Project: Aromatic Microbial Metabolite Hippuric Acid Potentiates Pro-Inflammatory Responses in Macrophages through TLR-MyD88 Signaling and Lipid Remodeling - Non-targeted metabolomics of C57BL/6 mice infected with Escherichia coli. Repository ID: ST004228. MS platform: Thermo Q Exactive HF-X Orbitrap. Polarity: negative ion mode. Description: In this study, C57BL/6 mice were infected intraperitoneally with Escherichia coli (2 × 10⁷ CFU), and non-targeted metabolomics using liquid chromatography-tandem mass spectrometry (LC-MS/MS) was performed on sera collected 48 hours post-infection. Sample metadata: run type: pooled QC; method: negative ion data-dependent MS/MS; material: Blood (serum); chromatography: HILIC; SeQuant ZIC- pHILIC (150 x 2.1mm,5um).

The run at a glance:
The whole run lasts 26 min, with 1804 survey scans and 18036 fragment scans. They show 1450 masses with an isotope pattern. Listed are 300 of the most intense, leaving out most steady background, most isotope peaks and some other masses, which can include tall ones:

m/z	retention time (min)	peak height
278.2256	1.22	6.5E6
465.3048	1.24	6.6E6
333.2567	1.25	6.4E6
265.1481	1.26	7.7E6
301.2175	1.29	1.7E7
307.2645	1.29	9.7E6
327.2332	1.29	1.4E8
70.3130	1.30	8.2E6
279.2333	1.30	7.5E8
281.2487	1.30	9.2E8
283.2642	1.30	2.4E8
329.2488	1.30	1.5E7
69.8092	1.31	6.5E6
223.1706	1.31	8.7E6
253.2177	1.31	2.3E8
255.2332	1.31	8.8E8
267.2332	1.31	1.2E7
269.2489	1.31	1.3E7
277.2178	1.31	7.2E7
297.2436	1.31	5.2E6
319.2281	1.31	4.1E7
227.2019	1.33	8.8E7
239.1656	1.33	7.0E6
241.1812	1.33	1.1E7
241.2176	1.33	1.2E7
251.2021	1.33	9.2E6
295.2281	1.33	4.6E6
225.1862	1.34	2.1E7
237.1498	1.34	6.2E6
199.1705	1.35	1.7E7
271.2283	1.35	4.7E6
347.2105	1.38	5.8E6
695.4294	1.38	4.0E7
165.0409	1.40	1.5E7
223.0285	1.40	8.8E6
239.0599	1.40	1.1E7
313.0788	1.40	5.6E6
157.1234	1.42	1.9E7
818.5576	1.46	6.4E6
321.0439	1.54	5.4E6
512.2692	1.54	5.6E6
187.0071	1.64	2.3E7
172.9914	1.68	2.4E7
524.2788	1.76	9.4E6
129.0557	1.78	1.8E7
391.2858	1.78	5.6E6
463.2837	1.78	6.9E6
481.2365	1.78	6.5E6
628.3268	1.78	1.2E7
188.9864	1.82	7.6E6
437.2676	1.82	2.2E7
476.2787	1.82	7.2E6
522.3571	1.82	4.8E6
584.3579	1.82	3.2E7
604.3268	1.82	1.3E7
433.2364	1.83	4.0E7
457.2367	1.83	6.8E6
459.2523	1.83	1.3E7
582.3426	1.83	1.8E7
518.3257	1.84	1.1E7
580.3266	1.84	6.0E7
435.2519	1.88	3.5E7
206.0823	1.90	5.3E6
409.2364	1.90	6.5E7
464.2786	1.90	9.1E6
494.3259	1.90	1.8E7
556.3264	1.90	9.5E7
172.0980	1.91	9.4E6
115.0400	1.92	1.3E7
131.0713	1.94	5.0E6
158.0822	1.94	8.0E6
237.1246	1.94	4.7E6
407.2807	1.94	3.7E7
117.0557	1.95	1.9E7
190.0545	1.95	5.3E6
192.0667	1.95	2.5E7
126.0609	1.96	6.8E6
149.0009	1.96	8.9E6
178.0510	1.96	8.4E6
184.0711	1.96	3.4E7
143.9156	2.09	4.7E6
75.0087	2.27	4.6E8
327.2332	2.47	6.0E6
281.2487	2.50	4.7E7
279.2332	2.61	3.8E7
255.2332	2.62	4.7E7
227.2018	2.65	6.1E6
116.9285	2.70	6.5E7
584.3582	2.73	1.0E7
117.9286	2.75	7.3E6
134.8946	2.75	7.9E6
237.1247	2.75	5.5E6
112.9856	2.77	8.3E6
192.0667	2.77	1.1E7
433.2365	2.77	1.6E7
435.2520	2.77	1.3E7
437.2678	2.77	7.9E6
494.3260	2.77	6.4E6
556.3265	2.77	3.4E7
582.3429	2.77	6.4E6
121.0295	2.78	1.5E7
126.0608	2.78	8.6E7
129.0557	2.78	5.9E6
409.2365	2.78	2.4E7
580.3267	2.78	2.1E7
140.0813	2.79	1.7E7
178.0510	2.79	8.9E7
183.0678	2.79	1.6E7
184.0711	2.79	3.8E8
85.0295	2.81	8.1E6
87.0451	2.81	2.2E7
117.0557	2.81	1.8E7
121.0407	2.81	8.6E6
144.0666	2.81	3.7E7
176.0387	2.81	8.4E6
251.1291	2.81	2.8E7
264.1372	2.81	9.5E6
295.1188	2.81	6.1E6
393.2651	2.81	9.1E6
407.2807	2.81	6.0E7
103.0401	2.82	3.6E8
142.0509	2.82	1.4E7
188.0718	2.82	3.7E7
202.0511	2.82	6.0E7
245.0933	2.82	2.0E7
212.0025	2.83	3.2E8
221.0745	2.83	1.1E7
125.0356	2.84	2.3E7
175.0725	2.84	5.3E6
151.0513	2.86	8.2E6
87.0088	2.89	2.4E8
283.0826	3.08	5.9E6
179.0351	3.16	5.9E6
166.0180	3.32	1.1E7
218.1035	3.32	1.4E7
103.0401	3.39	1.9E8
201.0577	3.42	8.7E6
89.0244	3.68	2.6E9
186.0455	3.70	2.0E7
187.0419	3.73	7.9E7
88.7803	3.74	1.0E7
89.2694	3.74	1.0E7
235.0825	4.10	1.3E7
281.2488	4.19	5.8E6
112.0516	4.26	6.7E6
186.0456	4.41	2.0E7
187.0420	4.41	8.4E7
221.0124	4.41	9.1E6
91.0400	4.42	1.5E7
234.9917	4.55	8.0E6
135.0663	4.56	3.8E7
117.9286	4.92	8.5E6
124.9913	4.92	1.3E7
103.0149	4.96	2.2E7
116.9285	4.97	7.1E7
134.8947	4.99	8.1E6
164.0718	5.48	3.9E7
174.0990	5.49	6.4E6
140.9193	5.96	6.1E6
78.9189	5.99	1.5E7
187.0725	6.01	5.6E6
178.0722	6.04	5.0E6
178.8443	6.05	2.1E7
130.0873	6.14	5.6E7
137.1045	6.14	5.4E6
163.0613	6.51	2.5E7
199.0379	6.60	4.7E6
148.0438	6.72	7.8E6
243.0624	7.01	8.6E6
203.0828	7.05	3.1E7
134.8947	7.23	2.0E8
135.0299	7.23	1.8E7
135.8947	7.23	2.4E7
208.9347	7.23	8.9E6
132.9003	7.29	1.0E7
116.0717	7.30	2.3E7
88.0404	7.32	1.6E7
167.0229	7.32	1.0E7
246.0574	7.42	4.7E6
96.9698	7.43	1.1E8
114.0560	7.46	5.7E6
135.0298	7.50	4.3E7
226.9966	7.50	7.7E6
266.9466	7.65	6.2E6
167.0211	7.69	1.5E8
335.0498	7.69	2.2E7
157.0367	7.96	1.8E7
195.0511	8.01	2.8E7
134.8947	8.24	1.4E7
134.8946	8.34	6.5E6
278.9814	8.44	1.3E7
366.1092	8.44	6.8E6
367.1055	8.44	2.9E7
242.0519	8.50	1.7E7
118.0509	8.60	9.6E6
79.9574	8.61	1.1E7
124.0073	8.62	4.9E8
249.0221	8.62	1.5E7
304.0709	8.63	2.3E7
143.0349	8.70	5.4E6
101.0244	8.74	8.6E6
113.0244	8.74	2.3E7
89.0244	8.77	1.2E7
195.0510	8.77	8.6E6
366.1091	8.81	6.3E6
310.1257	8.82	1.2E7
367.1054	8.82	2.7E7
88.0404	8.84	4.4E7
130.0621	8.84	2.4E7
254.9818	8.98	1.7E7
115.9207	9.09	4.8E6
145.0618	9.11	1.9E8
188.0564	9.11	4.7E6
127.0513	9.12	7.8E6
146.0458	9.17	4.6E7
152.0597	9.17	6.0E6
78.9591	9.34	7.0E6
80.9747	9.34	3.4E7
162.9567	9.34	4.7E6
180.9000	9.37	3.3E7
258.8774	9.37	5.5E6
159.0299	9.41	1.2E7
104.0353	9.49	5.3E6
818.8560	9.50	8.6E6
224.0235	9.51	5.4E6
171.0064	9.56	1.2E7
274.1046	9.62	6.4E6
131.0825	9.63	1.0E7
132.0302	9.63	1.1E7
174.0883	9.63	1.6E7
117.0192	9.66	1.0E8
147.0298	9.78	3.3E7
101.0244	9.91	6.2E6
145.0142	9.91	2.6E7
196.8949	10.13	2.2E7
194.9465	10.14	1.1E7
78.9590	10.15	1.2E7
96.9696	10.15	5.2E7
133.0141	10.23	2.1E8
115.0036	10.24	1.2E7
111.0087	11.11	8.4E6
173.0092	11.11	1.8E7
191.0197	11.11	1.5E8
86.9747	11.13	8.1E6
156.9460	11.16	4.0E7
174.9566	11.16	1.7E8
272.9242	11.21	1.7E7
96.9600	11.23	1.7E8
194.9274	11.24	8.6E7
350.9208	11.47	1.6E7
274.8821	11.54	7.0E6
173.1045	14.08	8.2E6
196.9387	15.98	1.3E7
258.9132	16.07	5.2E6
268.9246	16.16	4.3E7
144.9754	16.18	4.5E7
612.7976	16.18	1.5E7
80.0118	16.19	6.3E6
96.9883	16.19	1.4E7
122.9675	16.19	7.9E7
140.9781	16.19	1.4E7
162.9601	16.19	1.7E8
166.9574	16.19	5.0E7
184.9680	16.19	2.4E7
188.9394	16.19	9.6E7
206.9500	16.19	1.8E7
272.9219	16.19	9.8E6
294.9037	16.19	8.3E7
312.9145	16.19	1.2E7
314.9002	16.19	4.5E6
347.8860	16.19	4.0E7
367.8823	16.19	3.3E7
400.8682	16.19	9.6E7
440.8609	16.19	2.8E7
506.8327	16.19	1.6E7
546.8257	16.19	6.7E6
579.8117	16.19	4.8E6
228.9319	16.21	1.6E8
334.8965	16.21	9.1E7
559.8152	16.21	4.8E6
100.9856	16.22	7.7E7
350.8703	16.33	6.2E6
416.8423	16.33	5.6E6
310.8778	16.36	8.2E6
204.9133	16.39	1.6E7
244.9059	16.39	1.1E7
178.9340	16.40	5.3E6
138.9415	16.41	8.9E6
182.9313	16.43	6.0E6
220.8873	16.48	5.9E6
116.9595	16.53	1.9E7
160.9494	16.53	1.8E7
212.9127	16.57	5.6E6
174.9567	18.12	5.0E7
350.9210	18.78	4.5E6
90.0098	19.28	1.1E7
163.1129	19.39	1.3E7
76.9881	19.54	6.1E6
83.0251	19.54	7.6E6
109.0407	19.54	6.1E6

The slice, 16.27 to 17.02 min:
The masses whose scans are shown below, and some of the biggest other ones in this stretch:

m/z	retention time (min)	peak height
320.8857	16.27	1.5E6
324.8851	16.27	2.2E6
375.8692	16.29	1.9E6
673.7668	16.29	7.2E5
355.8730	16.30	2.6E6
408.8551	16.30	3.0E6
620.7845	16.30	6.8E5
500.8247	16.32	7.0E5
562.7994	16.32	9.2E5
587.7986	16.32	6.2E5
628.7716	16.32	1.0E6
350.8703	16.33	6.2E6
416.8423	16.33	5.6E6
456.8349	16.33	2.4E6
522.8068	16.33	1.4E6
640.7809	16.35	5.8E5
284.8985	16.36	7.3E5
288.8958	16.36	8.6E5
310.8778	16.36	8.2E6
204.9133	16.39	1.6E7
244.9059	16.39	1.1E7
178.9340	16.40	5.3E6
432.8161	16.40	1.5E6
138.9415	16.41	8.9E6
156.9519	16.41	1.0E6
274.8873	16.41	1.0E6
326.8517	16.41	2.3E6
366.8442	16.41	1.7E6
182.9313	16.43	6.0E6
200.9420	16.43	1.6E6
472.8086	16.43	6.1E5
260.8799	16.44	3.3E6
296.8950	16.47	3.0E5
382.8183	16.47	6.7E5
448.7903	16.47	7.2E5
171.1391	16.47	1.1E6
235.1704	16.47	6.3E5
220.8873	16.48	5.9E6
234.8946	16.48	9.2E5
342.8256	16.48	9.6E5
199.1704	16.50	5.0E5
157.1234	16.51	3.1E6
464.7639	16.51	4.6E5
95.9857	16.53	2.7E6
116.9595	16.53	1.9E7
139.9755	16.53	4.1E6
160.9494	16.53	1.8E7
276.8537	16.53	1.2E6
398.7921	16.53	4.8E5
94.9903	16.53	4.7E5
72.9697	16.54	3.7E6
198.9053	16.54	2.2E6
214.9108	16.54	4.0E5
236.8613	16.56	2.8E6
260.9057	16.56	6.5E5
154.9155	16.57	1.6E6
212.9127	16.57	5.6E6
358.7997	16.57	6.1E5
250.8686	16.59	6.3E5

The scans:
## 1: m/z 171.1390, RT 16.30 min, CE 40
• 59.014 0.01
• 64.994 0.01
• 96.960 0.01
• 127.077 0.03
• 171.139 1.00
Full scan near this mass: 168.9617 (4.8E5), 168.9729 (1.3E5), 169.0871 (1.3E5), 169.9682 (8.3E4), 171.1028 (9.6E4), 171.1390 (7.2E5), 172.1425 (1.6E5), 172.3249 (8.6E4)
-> C10H19O2-; most likely C10H20O2 as [M-H]-. No structure assigned. Confidence 0.99.
Peak formulas, by exact mass: 59.014 C2H3O2- | 127.077 C7H11O2- (C3H8 lost) | 171.139 C10H19O2- (precursor)

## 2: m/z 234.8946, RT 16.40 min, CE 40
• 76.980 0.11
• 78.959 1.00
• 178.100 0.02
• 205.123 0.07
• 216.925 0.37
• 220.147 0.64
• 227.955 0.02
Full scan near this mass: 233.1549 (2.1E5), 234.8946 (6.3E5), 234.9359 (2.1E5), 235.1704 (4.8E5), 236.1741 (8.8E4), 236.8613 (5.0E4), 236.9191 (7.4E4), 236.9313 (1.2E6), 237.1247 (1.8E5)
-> Reads as inorganic or metal-containing ion. Confidence 0.80. The spectrum may be mixed.

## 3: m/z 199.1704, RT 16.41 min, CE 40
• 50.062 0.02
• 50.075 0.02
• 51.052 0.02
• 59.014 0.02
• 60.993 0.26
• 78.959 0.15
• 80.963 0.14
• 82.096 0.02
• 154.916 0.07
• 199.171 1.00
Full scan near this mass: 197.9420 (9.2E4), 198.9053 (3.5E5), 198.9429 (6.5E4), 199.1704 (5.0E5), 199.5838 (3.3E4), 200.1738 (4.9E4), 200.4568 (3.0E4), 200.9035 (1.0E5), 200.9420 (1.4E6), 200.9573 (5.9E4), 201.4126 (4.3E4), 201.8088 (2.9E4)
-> The ion is C12H23O2-.

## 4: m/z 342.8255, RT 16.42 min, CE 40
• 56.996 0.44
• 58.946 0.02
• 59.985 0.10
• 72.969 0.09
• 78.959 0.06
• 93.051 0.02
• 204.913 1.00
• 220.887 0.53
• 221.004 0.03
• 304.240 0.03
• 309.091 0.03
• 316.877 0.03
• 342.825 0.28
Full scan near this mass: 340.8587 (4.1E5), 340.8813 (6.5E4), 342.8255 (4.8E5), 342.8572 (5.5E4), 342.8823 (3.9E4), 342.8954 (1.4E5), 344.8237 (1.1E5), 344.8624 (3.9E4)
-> Reads as inorganic or metal-containing ion. Confidence 0.80.

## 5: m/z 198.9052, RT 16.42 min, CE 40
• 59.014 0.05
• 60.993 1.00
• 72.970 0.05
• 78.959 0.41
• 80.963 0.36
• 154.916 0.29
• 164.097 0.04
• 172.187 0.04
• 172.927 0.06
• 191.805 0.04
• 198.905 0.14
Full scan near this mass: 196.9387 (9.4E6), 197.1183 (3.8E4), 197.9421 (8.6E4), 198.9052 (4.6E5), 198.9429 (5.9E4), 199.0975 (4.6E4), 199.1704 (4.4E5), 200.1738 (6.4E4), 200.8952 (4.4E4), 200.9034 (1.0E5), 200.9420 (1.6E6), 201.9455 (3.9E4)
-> Formula: undetermined. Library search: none. The spectrum may be mixed.

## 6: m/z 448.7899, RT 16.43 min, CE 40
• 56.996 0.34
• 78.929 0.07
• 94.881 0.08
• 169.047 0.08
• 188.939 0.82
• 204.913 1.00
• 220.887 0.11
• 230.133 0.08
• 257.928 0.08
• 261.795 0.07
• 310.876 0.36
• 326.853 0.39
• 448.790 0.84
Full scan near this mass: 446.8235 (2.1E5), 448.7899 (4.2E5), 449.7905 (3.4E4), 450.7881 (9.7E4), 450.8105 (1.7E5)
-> Reads as inorganic or metal-containing ion. Confidence 0.80.

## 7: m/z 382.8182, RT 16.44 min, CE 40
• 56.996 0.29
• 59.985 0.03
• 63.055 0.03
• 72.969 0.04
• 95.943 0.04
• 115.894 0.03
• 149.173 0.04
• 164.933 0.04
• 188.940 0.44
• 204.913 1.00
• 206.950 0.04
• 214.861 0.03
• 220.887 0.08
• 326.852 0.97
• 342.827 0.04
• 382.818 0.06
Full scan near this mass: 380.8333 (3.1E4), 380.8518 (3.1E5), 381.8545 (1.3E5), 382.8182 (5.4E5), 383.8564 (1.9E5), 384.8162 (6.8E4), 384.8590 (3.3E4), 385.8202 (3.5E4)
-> Reads as inorganic or metal-containing ion. Confidence 0.80.

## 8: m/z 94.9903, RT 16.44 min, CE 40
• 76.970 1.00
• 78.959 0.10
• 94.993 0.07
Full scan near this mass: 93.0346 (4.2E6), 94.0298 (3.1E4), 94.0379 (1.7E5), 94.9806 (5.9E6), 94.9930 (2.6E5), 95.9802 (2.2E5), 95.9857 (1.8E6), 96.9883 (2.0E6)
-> Ion formula probably CH4O3P-. Some main peaks are unassigned, so the spectrum may be mixed. The spectrum may be mixed.

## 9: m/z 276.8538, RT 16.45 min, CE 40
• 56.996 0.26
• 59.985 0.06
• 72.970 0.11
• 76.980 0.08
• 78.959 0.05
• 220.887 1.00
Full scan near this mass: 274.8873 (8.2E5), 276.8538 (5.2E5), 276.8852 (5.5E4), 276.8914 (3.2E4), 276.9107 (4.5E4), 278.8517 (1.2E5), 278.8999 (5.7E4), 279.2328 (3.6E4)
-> Reads as inorganic or metal-containing ion. Confidence 0.80.

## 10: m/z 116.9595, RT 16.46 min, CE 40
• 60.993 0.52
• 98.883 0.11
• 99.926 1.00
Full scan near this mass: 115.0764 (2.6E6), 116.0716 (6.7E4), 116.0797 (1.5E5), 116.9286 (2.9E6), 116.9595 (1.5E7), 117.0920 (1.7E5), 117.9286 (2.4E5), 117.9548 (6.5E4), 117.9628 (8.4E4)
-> Reads as inorganic or metal-containing ion. This scan alone may not settle the call. Confidence 0.78.

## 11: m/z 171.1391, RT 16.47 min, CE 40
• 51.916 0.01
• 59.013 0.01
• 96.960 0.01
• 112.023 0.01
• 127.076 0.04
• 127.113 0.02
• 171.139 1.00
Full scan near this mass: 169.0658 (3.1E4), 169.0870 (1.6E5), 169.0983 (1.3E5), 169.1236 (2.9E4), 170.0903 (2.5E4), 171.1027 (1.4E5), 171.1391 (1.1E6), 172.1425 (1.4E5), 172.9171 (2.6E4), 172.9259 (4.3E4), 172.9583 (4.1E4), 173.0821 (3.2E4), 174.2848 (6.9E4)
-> C10H19O2-; most likely C10H20O2 as [M-H]-. No structure assigned. Confidence 0.95.
Peak formulas, by exact mass: 59.013 C2H3O2- | 127.076 C7H11O2- (C3H8 lost) | 127.113 C8H15O- (C2H4O lost) | 171.139 C10H19O2- (precursor)

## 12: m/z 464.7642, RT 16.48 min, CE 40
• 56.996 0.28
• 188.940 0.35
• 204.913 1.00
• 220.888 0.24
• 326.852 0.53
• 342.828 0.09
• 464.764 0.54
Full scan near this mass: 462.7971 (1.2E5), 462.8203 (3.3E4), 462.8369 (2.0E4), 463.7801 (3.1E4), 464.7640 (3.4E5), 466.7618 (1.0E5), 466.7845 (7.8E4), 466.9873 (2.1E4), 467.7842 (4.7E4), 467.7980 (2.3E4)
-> Reads as inorganic or metal-containing ion. Confidence 0.80.

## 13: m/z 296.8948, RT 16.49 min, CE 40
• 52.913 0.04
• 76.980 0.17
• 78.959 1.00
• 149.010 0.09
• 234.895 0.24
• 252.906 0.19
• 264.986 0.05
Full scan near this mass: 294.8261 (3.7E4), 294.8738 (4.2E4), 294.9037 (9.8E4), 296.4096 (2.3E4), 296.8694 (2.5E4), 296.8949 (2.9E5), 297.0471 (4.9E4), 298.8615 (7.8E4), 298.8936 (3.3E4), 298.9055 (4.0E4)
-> Reads as inorganic or metal-containing ion. Confidence 0.80.

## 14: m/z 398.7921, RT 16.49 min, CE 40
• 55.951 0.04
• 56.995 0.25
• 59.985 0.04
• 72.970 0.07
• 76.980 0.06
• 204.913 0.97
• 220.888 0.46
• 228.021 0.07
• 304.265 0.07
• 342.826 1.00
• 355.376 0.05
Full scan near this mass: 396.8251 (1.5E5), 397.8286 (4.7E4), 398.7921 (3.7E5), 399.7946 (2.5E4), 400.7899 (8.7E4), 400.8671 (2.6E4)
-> Reads as inorganic or metal-containing ion. Confidence 0.80.

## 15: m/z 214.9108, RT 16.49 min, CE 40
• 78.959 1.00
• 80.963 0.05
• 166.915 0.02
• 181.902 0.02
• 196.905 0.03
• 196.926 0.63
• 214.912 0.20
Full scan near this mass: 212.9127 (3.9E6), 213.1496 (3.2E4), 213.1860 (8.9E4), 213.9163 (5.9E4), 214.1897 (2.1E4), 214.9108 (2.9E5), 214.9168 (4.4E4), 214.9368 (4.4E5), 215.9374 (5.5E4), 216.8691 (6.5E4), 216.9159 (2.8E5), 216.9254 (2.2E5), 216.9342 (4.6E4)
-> Reads as inorganic or metal-containing ion. Confidence 0.80. The spectrum may be mixed.

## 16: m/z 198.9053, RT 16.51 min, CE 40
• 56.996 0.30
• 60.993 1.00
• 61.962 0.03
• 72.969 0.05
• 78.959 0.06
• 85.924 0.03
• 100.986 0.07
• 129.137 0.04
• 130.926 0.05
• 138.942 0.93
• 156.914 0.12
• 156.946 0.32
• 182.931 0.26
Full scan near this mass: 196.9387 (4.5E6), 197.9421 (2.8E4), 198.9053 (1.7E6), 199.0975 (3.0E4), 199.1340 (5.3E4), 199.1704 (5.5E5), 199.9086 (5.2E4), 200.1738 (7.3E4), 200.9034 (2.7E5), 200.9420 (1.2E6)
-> Reads as inorganic or metal-containing ion. Confidence 0.65.

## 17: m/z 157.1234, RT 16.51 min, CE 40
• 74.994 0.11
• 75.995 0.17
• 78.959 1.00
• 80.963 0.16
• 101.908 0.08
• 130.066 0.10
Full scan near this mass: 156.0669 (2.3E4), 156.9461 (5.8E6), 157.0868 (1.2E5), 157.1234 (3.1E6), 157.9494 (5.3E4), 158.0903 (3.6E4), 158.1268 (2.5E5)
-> Ion formula probably C9H17O2-. Some main peaks are unassigned, so the spectrum may be mixed. The spectrum may be mixed.

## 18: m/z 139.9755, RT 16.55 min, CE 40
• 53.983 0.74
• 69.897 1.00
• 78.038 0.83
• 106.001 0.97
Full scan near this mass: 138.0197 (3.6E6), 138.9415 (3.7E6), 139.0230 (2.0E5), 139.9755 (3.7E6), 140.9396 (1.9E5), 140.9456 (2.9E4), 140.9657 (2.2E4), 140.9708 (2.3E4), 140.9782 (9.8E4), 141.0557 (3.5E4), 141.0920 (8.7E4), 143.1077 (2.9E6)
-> Ion formula probably CH3NO5P-. Some main peaks are unassigned, so the spectrum may be mixed.

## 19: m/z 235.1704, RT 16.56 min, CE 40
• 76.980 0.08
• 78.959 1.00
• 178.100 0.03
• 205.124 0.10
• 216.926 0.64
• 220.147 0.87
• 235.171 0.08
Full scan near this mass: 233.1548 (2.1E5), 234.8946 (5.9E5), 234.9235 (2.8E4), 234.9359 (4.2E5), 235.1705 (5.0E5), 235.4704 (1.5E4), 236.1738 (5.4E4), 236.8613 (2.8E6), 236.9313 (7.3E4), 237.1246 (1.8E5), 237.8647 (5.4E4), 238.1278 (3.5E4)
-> The ion is C15H23O2-. Some main peaks are unassigned, so the spectrum may be mixed. The spectrum may be mixed.

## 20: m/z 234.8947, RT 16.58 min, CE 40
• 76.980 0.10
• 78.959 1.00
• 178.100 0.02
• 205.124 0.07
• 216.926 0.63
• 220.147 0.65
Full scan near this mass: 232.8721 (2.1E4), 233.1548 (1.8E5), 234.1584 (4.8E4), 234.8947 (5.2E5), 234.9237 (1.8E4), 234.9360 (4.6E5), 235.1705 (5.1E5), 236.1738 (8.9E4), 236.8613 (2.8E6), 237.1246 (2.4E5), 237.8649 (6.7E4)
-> Reads as inorganic or metal-containing ion. Confidence 0.80. The spectrum may be mixed.

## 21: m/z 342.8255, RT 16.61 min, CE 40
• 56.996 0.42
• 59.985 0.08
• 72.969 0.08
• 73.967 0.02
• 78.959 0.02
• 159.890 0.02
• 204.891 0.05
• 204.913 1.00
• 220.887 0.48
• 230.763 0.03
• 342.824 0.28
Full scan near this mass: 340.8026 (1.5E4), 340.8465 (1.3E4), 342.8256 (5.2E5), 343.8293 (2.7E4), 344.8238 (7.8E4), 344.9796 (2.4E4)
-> Reads as inorganic or metal-containing ion. Confidence 0.80.

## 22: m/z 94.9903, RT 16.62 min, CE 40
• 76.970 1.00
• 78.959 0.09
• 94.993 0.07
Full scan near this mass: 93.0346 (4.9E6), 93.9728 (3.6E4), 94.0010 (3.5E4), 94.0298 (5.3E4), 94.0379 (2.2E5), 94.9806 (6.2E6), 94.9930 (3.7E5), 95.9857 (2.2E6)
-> Ion formula probably CH4O3P-. Some main peaks are unassigned, so the spectrum may be mixed. The spectrum may be mixed.

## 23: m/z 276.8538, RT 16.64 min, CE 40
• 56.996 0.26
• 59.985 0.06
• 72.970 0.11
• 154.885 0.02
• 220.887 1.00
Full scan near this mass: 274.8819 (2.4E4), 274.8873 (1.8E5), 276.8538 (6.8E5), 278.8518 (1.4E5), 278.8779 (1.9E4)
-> Reads as inorganic or metal-containing ion. Confidence 0.80.

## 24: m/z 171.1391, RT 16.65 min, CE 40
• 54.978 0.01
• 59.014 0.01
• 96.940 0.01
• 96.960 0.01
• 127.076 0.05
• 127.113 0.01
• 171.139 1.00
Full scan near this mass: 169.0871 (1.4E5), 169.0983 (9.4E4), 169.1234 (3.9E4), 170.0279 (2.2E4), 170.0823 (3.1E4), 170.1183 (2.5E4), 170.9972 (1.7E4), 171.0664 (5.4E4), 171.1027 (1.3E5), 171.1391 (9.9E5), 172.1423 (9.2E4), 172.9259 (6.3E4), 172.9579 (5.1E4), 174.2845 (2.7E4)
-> C10H19O2-; most likely C10H20O2 as [M-H]-. No structure assigned. Confidence 0.95.
Peak formulas, by exact mass: 59.014 C2H3O2- | 127.076 C7H11O2- (C3H8 lost) | 127.113 C8H15O- (C2H4O lost) | 171.139 C10H19O2- (precursor)

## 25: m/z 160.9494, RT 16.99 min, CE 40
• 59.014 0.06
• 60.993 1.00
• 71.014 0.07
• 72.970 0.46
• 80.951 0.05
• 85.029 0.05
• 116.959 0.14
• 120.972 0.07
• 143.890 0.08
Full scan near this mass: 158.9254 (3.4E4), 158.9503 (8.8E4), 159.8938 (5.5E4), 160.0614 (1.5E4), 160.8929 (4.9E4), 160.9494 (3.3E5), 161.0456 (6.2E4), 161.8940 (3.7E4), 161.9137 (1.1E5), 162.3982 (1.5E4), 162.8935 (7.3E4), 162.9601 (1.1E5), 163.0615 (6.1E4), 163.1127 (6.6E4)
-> Precursor loses CO2 to 116.959. Formula: undetermined. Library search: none.

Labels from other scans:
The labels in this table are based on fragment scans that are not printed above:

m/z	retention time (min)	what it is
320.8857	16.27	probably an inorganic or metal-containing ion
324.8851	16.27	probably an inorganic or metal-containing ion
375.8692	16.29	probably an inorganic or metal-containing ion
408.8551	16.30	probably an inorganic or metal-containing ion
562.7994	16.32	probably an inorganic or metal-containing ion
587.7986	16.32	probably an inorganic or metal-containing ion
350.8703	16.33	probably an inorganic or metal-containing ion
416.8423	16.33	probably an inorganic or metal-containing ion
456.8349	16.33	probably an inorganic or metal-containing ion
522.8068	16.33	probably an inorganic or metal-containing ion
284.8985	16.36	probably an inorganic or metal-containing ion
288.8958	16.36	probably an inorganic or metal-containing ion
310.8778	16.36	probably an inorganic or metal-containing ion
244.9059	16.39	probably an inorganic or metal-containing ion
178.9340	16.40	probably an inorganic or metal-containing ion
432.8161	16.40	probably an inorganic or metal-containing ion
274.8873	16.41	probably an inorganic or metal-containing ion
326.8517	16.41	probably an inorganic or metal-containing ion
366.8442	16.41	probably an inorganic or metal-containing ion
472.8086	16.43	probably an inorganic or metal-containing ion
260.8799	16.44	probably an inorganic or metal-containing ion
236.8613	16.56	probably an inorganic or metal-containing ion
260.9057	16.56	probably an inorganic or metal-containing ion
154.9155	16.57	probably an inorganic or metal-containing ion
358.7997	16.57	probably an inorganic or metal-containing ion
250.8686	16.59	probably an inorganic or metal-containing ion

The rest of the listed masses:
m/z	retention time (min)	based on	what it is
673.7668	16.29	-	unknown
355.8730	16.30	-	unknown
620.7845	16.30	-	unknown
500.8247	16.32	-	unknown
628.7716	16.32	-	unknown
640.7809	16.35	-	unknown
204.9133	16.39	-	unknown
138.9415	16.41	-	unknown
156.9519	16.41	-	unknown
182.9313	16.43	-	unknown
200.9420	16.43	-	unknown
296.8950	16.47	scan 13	probably an inorganic or metal-containing ion
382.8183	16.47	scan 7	probably an inorganic or metal-containing ion
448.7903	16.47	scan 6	probably an inorganic or metal-containing ion
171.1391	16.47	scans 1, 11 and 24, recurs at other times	probably C10H20O2 [M-H]- (perhaps background, or a peak's tail)
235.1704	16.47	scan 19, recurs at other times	probably C15H23O2- (the spectrum may be mixed) (perhaps background, or a peak's tail)
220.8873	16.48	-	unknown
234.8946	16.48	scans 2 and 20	probably an inorganic or metal-containing ion
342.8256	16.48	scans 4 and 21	probably an inorganic or metal-containing ion
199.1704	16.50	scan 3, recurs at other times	probably C12H23O2- (perhaps background, or a peak's tail)
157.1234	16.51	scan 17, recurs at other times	tentatively C9H17O2- (the spectrum may be mixed) (perhaps background, or a peak's tail)
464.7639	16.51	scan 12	probably an inorganic or metal-containing ion
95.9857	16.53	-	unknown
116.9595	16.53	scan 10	probably an inorganic or metal-containing ion
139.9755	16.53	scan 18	tentatively CH3NO5P- (the spectrum may be mixed)
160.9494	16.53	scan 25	unknown
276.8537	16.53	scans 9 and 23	probably an inorganic or metal-containing ion
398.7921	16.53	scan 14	probably an inorganic or metal-containing ion
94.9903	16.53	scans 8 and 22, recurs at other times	tentatively CH4O3P- (the spectrum may be mixed) (perhaps background, or a peak's tail)
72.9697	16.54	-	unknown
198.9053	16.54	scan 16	probably an inorganic or metal-containing ion
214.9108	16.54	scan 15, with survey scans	probably an isotope peak of 212.9127
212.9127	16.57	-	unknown